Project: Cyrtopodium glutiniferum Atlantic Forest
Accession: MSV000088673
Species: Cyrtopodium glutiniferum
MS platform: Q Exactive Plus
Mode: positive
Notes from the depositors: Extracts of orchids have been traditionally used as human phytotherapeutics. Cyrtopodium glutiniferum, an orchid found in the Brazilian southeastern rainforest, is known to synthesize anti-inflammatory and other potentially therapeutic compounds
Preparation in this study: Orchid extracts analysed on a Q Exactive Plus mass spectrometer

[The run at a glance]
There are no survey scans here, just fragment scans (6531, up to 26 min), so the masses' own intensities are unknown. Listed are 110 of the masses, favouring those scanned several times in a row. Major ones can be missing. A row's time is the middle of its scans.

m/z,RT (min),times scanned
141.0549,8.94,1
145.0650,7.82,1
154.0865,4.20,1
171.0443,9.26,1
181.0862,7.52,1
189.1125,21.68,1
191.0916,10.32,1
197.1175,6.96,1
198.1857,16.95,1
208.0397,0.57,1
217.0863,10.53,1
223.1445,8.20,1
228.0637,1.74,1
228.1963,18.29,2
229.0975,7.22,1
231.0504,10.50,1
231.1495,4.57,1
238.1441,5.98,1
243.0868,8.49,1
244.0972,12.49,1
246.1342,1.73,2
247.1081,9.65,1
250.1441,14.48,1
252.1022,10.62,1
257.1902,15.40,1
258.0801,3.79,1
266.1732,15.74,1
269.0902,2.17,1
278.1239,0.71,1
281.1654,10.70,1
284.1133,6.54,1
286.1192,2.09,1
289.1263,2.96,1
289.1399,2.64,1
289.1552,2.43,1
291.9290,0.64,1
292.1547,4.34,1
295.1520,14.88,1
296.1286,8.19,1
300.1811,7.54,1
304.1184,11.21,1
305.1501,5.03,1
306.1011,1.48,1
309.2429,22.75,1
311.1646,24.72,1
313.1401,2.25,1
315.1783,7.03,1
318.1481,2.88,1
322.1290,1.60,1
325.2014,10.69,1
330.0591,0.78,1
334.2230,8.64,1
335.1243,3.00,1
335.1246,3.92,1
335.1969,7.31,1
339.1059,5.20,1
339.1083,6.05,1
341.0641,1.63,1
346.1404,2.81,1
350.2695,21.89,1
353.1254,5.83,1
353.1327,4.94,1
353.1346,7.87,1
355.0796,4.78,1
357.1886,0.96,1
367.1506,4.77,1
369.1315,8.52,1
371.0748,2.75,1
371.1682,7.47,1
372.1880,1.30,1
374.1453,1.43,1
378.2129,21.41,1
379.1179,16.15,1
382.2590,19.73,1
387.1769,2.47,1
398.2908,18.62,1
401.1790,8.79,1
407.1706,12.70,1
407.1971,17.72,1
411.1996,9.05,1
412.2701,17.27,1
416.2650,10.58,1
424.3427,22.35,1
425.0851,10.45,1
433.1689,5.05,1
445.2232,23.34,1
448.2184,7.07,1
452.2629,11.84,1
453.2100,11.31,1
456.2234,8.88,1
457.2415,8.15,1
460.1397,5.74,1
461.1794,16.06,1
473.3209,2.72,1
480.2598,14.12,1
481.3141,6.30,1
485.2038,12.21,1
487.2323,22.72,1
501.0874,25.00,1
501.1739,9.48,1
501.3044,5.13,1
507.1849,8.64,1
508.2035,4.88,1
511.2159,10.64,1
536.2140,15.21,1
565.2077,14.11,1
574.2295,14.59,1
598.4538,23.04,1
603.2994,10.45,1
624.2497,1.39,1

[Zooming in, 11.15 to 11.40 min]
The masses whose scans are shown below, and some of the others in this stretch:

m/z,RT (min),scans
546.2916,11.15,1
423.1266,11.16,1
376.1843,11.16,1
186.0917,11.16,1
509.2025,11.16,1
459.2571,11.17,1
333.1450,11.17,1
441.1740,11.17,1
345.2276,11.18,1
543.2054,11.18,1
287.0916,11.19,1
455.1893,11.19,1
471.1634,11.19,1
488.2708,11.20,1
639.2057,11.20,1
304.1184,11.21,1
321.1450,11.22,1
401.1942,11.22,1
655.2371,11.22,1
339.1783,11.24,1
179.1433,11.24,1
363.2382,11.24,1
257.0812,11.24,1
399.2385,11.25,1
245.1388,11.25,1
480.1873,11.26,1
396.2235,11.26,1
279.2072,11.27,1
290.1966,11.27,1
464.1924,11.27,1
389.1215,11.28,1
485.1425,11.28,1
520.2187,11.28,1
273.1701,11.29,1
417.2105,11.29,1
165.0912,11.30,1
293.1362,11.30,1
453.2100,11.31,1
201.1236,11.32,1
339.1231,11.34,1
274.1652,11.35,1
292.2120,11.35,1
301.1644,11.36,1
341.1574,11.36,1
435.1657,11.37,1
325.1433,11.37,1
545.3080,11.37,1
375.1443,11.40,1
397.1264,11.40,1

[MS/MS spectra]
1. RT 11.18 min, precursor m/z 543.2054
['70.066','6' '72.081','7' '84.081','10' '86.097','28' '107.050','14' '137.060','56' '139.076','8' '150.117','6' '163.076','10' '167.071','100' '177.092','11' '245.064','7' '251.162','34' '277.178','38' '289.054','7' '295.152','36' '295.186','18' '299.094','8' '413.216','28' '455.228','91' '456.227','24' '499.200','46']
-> Low-mass fragments fit 107.050 C7H7O+, 86.097 C5H12N+, 84.081 C5H10N+, 72.081 C4H10N+. Often a marker: 86.097 (leucine or isoleucine immonium); isomers are possible. No confident formula. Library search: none.

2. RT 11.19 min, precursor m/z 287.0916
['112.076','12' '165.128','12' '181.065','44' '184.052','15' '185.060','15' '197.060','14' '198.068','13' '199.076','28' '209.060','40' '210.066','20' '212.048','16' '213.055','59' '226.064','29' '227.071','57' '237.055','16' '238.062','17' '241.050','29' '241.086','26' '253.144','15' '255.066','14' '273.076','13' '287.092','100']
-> Precursor loses CH4O to 255.066, CH2O2 to 241.086, C2H6O to 241.050, C2H4O2 to 227.071. Low-mass fragments fit 112.076 C6H10NO+. No confident formula. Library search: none.

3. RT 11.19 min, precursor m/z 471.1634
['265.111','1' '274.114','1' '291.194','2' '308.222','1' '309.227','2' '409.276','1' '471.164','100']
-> The ion is C20H32KO10+. Another ion of the same compound would help confirm this.

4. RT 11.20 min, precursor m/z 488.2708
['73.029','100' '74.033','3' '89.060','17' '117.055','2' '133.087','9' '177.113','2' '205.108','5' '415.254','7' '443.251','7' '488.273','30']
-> Tentative composition C20H42NO12+.
Fragment ions: 73.029 = C3H5O2+; 89.060 = C4H9O2+; 133.087 = C6H13O3+; 205.108 = C9H17O5+; 443.251 = C19H39O11+ loss of CH3NO; 488.273 = C20H42NO12+ (precursor)
Structure candidates for C20H38O12 [M+NH4]+, most likely first: O=COCCOCCOCCOCCOCCOCCOCCOCCOCCOC=O (in silico) 0.12; O=C(O)CCOCCOCCOCCOCCOCCOCCOCCOCCC(=O)O 0.07; other 0.81

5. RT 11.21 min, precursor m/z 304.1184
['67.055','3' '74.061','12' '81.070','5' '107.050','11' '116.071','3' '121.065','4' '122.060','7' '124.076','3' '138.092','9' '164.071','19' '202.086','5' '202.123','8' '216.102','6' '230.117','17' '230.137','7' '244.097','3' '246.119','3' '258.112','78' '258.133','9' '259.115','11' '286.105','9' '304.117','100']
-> Low-mass fragments fit 138.092 C8H12NO+, 107.050 C7H7O+, 81.070 C6H9+. No confident formula. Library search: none.

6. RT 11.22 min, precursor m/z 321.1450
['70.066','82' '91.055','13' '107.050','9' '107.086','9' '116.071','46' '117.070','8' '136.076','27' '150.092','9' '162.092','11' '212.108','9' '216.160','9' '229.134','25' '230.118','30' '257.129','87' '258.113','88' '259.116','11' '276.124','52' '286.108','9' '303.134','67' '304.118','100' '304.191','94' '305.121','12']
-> Tentative composition C16H21N2O5+. Likely class: Carboxylic acids and derivatives.
Fragment ions: 70.066 = C4H8N+; 91.055 = C7H7+; 107.050 = C7H7O+; 107.086 = C8H11+; 116.071 = C5H10NO2+; 117.070 = C9H9+; 136.076 = C8H10NO+ loss of C8H11NO4; 150.092 = C9H12NO+ loss of C7H9NO4; 162.092 = C10H12NO+ loss of C6H9NO4; 212.108 = C14H14NO+ loss of C2H7NO4; 229.134 = C14H17N2O+ loss of C2H4O4; 230.118 = C14H16NO2+ loss of C2H5NO3; 257.129 = C15H17N2O2+ loss of CH2O2 + H2O; 276.124 = C15H18NO4+ loss of CH3NO; 286.108 = C16H16NO4+ loss of H2O + NH3; 303.134 = C16H19N2O4+ loss of H2O

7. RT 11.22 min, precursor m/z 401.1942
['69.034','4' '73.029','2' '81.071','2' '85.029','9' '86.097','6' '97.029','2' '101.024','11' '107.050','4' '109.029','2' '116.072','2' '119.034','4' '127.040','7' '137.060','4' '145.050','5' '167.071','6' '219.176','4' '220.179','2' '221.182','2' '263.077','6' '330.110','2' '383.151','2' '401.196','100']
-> Low-mass fragments fit 145.050 C6H9O4+, 127.040 C6H7O3+, 119.034 C4H7O4+, 116.072 C5H10NO2+, 109.029 C6H5O2+, 107.050 C7H7O+, 101.024 C4H5O3+, 97.029 C5H5O2+, 86.097 C5H12N+, 85.029 C4H5O2+, 81.071 C6H9+, 69.034 C4H5O+. Often a marker: 86.097 (leucine or isoleucine immonium); isomers are possible. No confident formula. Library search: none.

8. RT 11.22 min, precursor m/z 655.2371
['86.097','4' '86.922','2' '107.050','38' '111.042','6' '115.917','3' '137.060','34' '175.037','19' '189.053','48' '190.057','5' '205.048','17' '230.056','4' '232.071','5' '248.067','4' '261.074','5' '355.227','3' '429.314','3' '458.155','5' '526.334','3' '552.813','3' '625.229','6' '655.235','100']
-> Precursor loses CH2O to 625.229. Low-mass fragments fit 137.060 C8H9O2+, 107.050 C7H7O+, 86.097 C5H12N+. No confident formula. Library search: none.

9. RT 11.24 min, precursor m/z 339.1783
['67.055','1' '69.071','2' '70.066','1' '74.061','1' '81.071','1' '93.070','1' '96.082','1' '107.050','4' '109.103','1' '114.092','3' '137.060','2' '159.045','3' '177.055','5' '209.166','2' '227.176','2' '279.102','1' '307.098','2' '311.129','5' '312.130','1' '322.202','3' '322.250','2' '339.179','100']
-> Low-mass fragments fit 114.092 C6H12NO+, 107.050 C7H7O+, 96.082 C6H10N+, 93.070 C7H9+, 74.061 C3H8NO+, 70.066 C4H8N+, 69.071 C5H9+. Often a marker: 70.066 (proline immonium); isomers are possible. No confident formula. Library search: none.

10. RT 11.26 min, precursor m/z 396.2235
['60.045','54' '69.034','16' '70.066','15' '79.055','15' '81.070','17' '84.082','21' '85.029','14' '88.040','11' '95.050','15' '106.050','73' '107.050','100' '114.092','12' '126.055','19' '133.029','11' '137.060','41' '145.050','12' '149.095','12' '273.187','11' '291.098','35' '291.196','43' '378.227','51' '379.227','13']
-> Formula candidates: C17H34NO9+ 0.50. If C17H34NO9+: peaks explained: 145.050 C6H9O4+, 137.060 C8H9O2+, 133.029 C8H5O2+, 107.050 C7H7O+, 95.050 C6H7O+, 85.029 C4H5O2+, 81.070 C6H9+, 79.055 C6H7+, 69.034 C4H5O+. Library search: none.

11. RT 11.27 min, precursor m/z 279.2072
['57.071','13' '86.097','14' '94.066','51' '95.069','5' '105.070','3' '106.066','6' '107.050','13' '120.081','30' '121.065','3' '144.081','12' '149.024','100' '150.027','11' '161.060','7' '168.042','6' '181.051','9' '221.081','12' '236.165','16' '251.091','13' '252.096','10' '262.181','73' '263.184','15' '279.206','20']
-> The ion is C16H27N2O2+.
Fragment ions: 57.071 = C4H9+; 86.097 = C5H12N+ loss of C11H15NO2; 94.066 = C6H8N+ loss of C10H19NO2; 106.066 = C7H8N+ loss of C9H19NO2; 107.050 = C7H7O+ loss of C9H20N2O; 120.081 = C8H10N+ loss of C8H17NO2; 144.081 = C10H10N+; 236.165 = C14H22NO2+ loss of C2H5N; 262.181 = C16H24NO2+ loss of NH3; 279.206 = C16H27N2O2+ (precursor)

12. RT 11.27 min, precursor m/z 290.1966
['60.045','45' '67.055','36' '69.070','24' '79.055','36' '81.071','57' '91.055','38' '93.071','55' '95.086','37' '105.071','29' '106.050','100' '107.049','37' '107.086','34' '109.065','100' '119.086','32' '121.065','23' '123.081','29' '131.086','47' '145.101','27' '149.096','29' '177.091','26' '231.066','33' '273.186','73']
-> Tentative composition C14H28NO5+.
Fragment ions: 60.045 = C2H6NO+; 67.055 = C5H7+; 69.070 = C5H9+; 79.055 = C6H7+; 81.071 = C6H9+; 91.055 = C7H7+; 93.071 = C7H9+; 95.086 = C7H11+ loss of C7H17NO5; 105.071 = C8H9+; 106.050 = C3H8NO3+ loss of C11H20O2; 107.049 = C7H7O+; 107.086 = C8H11+; 109.065 = C7H9O+; 119.086 = C9H11+; 121.065 = C8H9O+; 123.081 = C8H11O+; 131.086 = C10H11+; 145.101 = C11H13+; 149.096 = C10H13O+

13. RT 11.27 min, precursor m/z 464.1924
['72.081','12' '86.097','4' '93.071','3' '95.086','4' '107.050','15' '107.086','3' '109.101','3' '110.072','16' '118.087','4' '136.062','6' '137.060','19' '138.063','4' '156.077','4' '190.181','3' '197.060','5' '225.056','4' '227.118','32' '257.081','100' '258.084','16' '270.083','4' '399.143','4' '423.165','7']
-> Low-mass fragments fit 110.072 C5H8N3+, 107.050 C7H7O+, 72.081 C4H10N+. Often a marker: 110.072 (histidine immonium); isomers are possible. No confident formula. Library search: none.

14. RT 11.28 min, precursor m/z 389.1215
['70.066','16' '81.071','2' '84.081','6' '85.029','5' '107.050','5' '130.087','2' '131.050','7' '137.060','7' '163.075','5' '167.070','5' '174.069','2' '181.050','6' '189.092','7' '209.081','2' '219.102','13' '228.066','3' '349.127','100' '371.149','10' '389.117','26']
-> Low-mass fragments fit 107.050 C7H7O+, 84.081 C5H10N+, 70.066 C4H8N+. Often a marker: 70.066 (proline immonium); isomers are possible. No confident formula. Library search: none.

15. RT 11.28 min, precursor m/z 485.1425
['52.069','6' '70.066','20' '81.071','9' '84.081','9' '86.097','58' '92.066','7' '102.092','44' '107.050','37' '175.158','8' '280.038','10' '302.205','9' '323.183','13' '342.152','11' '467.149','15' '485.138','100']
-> Low-mass fragments fit 107.050 C7H7O+, 102.092 C5H12NO+, 86.097 C5H12N+, 84.081 C5H10N+, 81.071 C6H9+, 70.066 C4H8N+. Often a marker: 86.097 (leucine or isoleucine immonium), 84.081 (lysine or pipecolate immonium), 70.066 (proline immonium); isomers are possible. No confident formula. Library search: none.

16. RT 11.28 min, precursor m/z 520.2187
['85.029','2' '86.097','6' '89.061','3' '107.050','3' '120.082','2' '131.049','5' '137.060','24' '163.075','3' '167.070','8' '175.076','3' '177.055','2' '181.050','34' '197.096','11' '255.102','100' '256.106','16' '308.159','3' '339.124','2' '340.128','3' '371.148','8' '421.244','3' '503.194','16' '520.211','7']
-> Ion C26H34NO10+, likely [M+NH4]+ of C26H30O10; structure open.
Fragment ions: 131.049 = C9H7O+; 137.060 = C8H9O2+; 167.070 = C9H11O3+; 181.050 = C9H9O4+; 197.096 = C14H13O+; 255.102 = C16H15O3+; 503.194 = C26H31O10+ loss of NH3

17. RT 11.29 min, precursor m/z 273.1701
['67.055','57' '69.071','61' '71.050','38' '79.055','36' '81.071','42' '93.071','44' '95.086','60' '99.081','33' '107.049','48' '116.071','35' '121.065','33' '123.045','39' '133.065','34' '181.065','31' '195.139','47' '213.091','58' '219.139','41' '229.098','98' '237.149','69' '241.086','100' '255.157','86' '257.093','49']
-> Ion C14H25O5+, likely [M+H]+ of C14H24O5; structure open.
Fragment ions: 67.055 = C5H7+; 69.071 = C5H9+; 71.050 = C4H7O+; 79.055 = C6H7+ loss of C8H18O5; 81.071 = C6H9+ loss of C8H16O5; 93.071 = C7H9+ loss of C7H16O5; 95.086 = C7H11+ loss of C7H14O5; 99.081 = C6H11O+ loss of C8H14O4; 107.049 = C7H7O+; 121.065 = C8H9O+; 123.045 = C7H7O2+; 133.065 = C9H9O+; 195.139 = C12H19O2+ loss of C2H6O3; 219.139 = C14H19O2+ loss of 3 H2O; 237.149 = C14H21O3+ loss of 2 H2O

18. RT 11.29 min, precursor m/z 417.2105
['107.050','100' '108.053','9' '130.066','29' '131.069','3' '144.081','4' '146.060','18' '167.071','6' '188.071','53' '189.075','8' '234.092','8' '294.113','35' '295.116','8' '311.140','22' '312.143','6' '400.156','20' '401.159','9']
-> Low-mass fragments fit 146.060 C9H8NO+, 130.066 C9H8N+, 107.050 C7H7O+. Often a marker: 130.066 (indole methylene); isomers are possible. No confident formula. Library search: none.

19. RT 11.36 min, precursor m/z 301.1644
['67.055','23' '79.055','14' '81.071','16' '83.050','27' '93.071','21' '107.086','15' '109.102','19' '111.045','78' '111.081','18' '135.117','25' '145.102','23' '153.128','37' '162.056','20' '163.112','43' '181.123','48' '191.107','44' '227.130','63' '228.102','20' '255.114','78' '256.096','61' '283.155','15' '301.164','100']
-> Precursor loses H2O to 283.155. Low-mass fragments fit 163.112 C11H15O+, 153.128 C10H17O+, 145.102 C11H13+, 135.117 C10H15+, 111.081 C7H11O+, 111.045 C6H7O2+, 109.102 C8H13+, 107.086 C8H11+, 93.071 C7H9+, 83.050 C5H7O+, 81.071 C6H9+, 79.055 C6H7+. No confident formula. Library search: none.

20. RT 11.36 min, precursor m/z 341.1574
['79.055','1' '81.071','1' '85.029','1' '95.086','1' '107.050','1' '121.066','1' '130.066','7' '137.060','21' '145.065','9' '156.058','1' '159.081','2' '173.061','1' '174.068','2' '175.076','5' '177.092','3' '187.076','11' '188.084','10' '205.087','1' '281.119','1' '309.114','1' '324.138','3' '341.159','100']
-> Tentative composition C15H26NaO7+. Another ion of the same compound would help confirm this.
Fragment ions: 79.055 = C6H7+; 81.071 = C6H9+; 85.029 = C4H5O2+; 95.086 = C7H11+; 107.050 = C7H7O+; 121.066 = C8H9O+; 137.060 = C8H9O2+; 145.065 = C10H9O+; 159.081 = C11H11O+; 173.061 = C11H9O2+; 174.068 = C11H10O2+•; 175.076 = C11H11O2+; 177.092 = C11H13O2+; 187.076 = C12H11O2+; 188.084 = C12H12O2+•; 205.087 = C12H13O3+; 341.159 = C15H26NaO7+ (precursor)

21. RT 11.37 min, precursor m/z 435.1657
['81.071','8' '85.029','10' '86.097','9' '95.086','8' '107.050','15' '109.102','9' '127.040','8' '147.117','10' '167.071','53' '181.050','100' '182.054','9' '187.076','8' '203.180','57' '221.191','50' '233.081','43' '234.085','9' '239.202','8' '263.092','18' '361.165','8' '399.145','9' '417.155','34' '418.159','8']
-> [M+H]+ of C22H26O9; a weak lead is Ciwujiatone, COc1cc(C(=O)C2COC(c3cc(OC)c(O)c(OC)c3)C2CO)cc(OC)c1O or something close to it. Likely class: Furanoid lignans. This scan alone may not settle the call.
Fragment ions: 81.071 = C6H9+; 85.029 = C4H5O2+; 95.086 = C7H11+; 107.050 = C7H7O+; 109.102 = C8H13+; 127.040 = C6H7O3+; 147.117 = C11H15+; 167.071 = C9H11O3+; 181.050 = C9H9O4+; 187.076 = C12H11O2+; 203.180 = C15H23+; 233.081 = C13H13O4+; 263.092 = C14H15O5+ loss of C8H12O4; 361.165 = C20H25O6+ loss of C2H2O3; 399.145 = C22H23O7+ loss of 2 H2O
Structure candidates for C22H26O9 [M+H]+, most likely first: Ciwujiatone, COc1cc(C(=O)C2COC(c3cc(OC)c(O)c(OC)c3)C2CO)cc(OC)c1O 0.40; other 0.60

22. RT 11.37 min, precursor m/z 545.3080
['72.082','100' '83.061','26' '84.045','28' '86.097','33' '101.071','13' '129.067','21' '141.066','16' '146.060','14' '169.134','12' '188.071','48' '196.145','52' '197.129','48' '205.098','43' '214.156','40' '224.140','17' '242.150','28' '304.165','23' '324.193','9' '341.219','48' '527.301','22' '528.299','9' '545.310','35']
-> Low-mass fragments fit 146.060 C9H8NO+, 129.067 C5H9N2O2+, 101.071 C4H9N2O+, 86.097 C5H12N+, 84.045 C4H6NO+, 83.061 C4H7N2+, 72.082 C4H10N+. Often a marker: 86.097 (leucine or isoleucine immonium), 84.045 (glutamate or glutamine fragment); isomers are possible. No confident formula. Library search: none.

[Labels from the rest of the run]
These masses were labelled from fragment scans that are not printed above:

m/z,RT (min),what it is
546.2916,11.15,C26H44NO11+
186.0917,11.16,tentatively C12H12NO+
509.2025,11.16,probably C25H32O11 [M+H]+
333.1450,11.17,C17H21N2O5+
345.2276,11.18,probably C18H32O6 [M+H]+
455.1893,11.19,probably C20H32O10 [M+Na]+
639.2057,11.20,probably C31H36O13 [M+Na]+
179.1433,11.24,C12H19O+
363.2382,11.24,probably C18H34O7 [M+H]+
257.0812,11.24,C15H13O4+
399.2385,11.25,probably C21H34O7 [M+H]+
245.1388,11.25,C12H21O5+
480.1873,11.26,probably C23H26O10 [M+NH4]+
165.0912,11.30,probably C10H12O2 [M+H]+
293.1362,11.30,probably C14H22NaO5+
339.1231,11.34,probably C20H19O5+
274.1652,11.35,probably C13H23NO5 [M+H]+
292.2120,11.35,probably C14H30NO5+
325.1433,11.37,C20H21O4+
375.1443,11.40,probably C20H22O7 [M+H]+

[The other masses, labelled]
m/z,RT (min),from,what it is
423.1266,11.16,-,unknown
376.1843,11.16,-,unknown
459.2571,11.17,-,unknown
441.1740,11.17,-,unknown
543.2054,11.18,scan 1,unknown
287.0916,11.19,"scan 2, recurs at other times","unknown (perhaps background, or a peak's tail)"
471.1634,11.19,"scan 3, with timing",probably [M+K]+ of the molecule that gives 455.1893 (C20H32O10)
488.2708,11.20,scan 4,tentatively C20H42NO12+
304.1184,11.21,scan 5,unknown
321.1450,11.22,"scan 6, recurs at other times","tentatively C16H21N2O5+ (perhaps background, or a peak's tail)"
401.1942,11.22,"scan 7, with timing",probably [M+K]+ of the molecule that gives 363.2382 (C18H34O7)
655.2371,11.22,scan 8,unknown
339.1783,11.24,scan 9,unknown
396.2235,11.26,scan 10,unknown
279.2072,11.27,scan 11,C16H27N2O2+
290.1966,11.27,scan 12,tentatively C14H28NO5+
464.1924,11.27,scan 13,unknown
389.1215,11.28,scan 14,unknown
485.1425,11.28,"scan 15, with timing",probably [M+Na]+ of the molecule that gives 480.1873 (C23H26O10)
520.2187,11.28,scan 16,probably C26H30O10 [M+NH4]+
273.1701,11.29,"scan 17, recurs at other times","probably C14H24O5 [M+H]+ (perhaps background, or a peak's tail)"
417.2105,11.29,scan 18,unknown
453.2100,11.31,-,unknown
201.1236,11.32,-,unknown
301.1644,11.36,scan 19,unknown
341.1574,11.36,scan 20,tentatively C15H26NaO7+
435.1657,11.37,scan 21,"tentatively Ciwujiatone or an isomer, C22H26O9 [M+H]+"
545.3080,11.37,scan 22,unknown
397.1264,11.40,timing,probably [M+Na]+ of the molecule that gives 375.1443 (C20H22O7)

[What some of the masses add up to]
- At 11.19 min, 2 masses probably come from one molecule, C20H32O10: 455.1893 [M+Na]+ and 471.1634 [M+K]+.
- At 11.24 min, 2 masses probably come from one molecule, C18H34O7: 363.2382 [M+H]+ and 401.1942 [M+K]+.
- At 11.26 min, 2 masses probably come from one molecule, C23H26O10: 480.1873 [M+NH4]+ and 485.1425 [M+Na]+.
- At 11.40 min, 2 masses probably come from one molecule, C20H22O7: 375.1443 [M+H]+ and 397.1264 [M+Na]+.